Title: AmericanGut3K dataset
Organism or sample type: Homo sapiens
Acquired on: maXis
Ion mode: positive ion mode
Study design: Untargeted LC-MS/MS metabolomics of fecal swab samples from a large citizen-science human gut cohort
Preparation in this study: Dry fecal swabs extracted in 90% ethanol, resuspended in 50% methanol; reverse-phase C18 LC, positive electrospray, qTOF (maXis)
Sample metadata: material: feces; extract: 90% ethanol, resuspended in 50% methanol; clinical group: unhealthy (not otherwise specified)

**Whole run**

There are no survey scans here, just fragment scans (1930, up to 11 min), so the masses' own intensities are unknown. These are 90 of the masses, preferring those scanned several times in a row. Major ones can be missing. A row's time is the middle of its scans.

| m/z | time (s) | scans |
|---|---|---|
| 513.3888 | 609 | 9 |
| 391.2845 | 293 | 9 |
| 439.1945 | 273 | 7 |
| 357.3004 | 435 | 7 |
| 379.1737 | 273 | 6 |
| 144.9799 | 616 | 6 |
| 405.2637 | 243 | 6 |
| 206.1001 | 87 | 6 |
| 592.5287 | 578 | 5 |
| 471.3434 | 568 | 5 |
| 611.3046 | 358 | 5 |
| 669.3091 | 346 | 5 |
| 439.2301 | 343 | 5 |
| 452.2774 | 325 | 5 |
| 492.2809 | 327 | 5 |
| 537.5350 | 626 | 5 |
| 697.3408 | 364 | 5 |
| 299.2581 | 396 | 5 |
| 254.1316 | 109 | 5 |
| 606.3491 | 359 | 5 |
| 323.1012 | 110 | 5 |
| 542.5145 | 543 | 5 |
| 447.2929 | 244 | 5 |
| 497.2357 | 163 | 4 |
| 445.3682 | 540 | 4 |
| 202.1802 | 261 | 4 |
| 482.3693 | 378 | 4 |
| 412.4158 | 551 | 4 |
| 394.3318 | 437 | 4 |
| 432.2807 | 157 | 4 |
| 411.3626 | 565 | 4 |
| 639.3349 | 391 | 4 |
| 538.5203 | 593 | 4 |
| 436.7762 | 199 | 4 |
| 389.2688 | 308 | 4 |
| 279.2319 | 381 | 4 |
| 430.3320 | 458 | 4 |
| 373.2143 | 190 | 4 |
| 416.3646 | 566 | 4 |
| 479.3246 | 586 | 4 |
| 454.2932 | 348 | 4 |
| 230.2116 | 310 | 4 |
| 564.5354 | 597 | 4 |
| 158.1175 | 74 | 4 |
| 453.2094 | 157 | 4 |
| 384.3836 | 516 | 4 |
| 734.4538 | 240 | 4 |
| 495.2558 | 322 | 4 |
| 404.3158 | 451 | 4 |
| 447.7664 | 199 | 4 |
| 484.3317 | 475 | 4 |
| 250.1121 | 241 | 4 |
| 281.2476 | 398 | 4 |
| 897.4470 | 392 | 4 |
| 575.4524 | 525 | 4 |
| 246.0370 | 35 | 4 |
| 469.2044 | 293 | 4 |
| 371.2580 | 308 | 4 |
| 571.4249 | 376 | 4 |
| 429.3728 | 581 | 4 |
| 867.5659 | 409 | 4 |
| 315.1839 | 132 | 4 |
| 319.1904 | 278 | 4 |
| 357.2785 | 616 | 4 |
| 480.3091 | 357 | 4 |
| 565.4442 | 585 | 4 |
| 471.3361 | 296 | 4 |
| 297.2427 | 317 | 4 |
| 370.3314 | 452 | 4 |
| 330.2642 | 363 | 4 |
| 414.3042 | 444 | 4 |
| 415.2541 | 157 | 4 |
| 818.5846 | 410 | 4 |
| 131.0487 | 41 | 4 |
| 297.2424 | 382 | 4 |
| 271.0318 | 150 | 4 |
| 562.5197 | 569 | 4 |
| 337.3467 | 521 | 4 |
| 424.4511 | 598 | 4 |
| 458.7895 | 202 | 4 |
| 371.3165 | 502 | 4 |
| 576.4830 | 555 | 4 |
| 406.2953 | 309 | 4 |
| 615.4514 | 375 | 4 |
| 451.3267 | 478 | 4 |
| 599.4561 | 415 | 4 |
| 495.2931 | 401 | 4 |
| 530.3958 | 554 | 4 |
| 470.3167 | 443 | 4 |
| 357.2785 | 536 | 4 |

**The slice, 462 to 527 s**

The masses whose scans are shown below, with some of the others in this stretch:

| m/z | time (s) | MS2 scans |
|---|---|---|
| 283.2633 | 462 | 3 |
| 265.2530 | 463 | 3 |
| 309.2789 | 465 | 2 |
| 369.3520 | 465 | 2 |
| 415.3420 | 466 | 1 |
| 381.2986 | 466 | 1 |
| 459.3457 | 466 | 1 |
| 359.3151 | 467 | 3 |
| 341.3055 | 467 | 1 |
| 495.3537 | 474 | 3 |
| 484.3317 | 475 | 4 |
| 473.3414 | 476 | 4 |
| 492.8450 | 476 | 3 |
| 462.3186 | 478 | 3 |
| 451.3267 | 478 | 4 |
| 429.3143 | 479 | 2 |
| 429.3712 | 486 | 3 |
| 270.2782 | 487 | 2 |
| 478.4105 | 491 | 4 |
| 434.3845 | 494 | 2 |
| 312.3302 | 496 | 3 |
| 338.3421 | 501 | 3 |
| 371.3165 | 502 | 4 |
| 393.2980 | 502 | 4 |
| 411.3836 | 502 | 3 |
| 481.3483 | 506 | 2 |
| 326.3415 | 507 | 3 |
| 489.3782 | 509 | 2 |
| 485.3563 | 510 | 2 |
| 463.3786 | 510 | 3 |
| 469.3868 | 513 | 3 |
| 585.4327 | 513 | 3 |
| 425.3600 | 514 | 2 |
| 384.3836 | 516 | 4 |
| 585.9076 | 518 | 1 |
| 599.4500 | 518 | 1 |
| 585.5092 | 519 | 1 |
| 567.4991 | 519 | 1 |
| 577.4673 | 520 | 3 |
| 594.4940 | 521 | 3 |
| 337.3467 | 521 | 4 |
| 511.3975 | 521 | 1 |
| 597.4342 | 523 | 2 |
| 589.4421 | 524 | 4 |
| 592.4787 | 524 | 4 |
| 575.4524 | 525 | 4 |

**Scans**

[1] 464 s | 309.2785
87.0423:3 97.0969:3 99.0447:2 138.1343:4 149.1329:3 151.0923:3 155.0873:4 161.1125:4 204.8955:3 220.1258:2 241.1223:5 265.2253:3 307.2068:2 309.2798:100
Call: Best ion formula, uncertain: C20H37O2+. This scan alone may not settle the call.

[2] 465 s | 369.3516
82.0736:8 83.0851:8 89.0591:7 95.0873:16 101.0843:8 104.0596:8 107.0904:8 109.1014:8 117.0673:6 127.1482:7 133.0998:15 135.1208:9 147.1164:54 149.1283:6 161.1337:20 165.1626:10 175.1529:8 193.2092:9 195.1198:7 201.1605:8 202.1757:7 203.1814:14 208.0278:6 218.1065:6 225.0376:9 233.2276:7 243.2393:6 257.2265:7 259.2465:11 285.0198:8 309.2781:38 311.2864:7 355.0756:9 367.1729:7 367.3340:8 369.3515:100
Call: Composition C27H45+; not identified further.

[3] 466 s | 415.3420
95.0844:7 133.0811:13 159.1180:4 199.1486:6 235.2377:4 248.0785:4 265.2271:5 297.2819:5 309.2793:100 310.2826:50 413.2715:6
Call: Tentatively 2-[2-(2-hydroxyethoxy)ethoxy]ethyl (Z)-octadec-9-enoate, CCCCCCCCC=CCCCCCCCC(=O)OCCOCCOCCO or a related isomer (C24H46O5, [M+H]+). Confidence 0.55. Class: Fatty Acyls. This scan alone may not settle the call.
Annotated peaks: 95.0844 C7H11+; 199.1486 C15H19+; 309.2793 C20H37O2+

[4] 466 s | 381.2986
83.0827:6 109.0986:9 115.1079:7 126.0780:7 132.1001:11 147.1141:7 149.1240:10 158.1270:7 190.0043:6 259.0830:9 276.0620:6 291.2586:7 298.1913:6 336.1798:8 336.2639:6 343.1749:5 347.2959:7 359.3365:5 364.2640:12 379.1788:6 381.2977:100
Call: Best ion formula, uncertain: C23H41O4+. This scan alone may not settle the call.

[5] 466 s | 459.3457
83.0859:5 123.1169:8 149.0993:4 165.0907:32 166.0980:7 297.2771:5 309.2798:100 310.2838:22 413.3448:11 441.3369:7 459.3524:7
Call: Composition C29H47O4+; not identified further. This scan alone may not settle the call.

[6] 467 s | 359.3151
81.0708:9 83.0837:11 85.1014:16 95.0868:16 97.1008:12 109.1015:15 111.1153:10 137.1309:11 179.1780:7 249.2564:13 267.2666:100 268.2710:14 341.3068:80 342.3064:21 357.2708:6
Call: Composition C21H43O4+; not identified further. This scan alone may not settle the call. Confidence 0.98.
Annotated peaks: 85.1014 C6H13+; 97.1008 C7H13+; 109.1015 C8H13+; 249.2564 C18H33+; 267.2666 C18H35O+

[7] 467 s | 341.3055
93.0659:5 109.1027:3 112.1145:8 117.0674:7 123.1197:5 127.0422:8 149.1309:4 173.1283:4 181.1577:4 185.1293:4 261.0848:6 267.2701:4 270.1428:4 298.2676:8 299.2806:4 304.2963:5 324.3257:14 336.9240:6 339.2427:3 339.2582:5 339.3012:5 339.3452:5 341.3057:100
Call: Best ion formula, uncertain: C21H41O3+. This scan alone may not settle the call.

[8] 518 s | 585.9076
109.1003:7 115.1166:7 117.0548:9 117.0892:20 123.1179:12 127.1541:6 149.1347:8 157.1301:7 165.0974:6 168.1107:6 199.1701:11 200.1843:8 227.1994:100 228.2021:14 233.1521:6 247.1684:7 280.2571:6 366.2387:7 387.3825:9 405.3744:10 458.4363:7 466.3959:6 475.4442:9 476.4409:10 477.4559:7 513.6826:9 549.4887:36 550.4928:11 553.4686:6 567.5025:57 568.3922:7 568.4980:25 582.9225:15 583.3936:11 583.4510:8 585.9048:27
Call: By mass alone: 117.0548 C5H9O3+, 109.1003 C8H13+. No formula scored well. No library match.

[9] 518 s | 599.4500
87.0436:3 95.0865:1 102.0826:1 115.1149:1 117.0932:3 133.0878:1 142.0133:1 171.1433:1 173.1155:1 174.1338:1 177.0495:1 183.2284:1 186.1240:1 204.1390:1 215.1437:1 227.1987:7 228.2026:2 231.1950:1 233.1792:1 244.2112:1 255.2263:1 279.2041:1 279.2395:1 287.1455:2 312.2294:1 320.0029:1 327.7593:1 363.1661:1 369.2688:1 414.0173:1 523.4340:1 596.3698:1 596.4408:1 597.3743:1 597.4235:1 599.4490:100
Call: Best ion formula, uncertain: C32H64NaO8+. This scan alone may not settle the call.

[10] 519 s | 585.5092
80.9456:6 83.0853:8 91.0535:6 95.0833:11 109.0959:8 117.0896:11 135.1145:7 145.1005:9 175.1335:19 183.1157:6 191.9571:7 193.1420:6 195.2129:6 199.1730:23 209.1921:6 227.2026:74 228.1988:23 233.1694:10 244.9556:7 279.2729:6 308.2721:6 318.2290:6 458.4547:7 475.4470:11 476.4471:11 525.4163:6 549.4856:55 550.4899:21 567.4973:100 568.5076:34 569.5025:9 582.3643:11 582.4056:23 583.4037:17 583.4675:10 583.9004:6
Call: Best ion formula, uncertain: C35H69O6+.

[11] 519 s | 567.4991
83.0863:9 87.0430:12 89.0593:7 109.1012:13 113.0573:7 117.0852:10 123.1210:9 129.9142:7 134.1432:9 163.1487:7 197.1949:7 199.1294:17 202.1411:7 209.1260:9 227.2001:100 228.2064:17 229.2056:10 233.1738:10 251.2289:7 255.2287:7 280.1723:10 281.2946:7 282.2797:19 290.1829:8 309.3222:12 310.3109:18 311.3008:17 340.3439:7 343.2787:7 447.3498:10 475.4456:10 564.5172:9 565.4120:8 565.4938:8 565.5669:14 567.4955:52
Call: Best ion formula, uncertain: C35H67O5+.

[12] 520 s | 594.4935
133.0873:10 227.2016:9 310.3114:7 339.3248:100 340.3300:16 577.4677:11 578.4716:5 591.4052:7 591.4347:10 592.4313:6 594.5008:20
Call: Best ion formula, uncertain: C32H68NO8+. This ion alone may not settle the call. Some main peaks are unassigned, so the spectrum may be mixed.

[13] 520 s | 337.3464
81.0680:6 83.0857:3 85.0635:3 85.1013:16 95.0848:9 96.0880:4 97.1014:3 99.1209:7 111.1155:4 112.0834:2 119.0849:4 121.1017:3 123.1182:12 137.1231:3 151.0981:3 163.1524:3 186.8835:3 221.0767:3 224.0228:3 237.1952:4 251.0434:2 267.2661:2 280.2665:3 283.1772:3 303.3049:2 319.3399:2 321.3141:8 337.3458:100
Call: C23H45O+; most likely C23H44O as [M+H]+. No structure assigned.

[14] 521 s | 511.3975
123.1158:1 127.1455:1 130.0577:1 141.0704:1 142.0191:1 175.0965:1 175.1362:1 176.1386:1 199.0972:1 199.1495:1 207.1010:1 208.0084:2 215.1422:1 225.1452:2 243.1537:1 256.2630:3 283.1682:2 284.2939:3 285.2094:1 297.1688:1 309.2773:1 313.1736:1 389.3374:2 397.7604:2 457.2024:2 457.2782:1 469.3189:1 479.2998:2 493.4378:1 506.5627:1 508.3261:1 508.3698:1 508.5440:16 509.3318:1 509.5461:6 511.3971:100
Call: Best ion formula, uncertain: C28H56NaO6+. This scan alone may not settle the call.

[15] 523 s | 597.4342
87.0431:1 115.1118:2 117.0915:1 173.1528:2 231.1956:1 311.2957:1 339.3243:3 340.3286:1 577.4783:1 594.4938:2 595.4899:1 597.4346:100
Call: Best ion formula, uncertain: C32H62NaO8+. This ion alone may not settle the call. Confidence 0.80.
Annotated peaks: 87.0431 C4H7O2+; 115.1118 C7H15O+; 117.0915 C6H13O2+; 173.1528 C10H21O2+; 231.1956 C13H27O3+; 339.3243 C22H43O2+; 597.4346 precursor

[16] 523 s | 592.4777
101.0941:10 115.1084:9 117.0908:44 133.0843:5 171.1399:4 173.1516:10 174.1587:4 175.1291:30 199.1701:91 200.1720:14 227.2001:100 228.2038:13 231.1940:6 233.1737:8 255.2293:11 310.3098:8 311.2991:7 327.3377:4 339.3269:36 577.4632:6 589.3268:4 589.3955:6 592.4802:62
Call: Best ion formula, uncertain: C32H66NO8+. This ion alone may not settle the call.

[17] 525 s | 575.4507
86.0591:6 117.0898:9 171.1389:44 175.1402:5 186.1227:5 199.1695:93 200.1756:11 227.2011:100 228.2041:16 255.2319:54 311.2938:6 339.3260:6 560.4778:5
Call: Composition C32H63O8+; not identified further. This scan alone may not settle the call.

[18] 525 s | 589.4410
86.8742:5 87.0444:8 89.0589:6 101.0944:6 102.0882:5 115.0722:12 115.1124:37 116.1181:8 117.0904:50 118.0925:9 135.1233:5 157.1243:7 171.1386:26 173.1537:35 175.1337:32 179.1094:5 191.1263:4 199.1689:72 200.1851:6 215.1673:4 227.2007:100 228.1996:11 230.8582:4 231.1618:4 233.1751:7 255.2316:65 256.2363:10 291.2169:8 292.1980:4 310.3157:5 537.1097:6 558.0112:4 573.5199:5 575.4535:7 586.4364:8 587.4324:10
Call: By mass alone: 173.1537 C10H21O2+, 89.0589 C4H9O2+, 87.0444 C4H7O2+. No formula scored well. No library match.

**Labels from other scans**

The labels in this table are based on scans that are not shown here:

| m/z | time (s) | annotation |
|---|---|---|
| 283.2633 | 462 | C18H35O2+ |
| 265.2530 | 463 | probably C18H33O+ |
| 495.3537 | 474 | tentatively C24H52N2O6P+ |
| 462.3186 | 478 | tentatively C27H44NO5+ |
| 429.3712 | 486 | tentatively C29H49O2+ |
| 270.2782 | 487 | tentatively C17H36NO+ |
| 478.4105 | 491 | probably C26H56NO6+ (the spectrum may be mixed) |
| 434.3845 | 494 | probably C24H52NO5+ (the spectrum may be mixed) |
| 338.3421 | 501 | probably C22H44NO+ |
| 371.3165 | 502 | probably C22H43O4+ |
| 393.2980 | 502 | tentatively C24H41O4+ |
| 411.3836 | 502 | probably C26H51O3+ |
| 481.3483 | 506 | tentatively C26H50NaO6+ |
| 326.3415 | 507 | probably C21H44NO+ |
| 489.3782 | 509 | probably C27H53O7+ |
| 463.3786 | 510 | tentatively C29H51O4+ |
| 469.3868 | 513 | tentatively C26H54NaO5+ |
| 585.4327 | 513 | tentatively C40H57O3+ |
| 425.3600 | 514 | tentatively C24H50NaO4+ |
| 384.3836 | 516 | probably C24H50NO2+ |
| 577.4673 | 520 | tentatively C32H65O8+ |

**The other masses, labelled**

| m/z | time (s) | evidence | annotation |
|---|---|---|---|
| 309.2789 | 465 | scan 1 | tentatively C20H37O2+ |
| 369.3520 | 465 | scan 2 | probably C27H45+ |
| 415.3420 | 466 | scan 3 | tentatively 2-[2-(2-hydroxyethoxy)ethoxy]ethyl (Z)-octadec-9-enoate or an isomer, C24H46O5 [M+H]+, usually a lab contaminant |
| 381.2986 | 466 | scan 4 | tentatively C23H41O4+ |
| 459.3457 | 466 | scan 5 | probably C29H47O4+ |
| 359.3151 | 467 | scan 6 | probably C21H43O4+ |
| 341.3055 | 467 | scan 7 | tentatively C21H41O3+ |
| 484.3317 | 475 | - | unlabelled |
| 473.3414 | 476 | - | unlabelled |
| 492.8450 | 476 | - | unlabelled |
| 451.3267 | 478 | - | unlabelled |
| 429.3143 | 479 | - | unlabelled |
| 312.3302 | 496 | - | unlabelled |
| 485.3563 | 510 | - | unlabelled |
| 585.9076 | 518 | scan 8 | unlabelled |
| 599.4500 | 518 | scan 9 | tentatively C32H64NaO8+ |
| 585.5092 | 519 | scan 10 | tentatively C35H69O6+ |
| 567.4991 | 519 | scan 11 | tentatively C35H67O5+ |
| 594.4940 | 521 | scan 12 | tentatively C32H68NO8+ (the spectrum may be mixed) |
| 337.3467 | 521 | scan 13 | probably C23H44O [M+H]+ |
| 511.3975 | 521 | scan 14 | tentatively C28H56NaO6+ |
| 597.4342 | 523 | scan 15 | tentatively C32H62NaO8+ |
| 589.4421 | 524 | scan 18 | unlabelled |
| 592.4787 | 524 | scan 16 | tentatively C32H66NO8+ |
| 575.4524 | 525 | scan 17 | probably C32H63O8+ |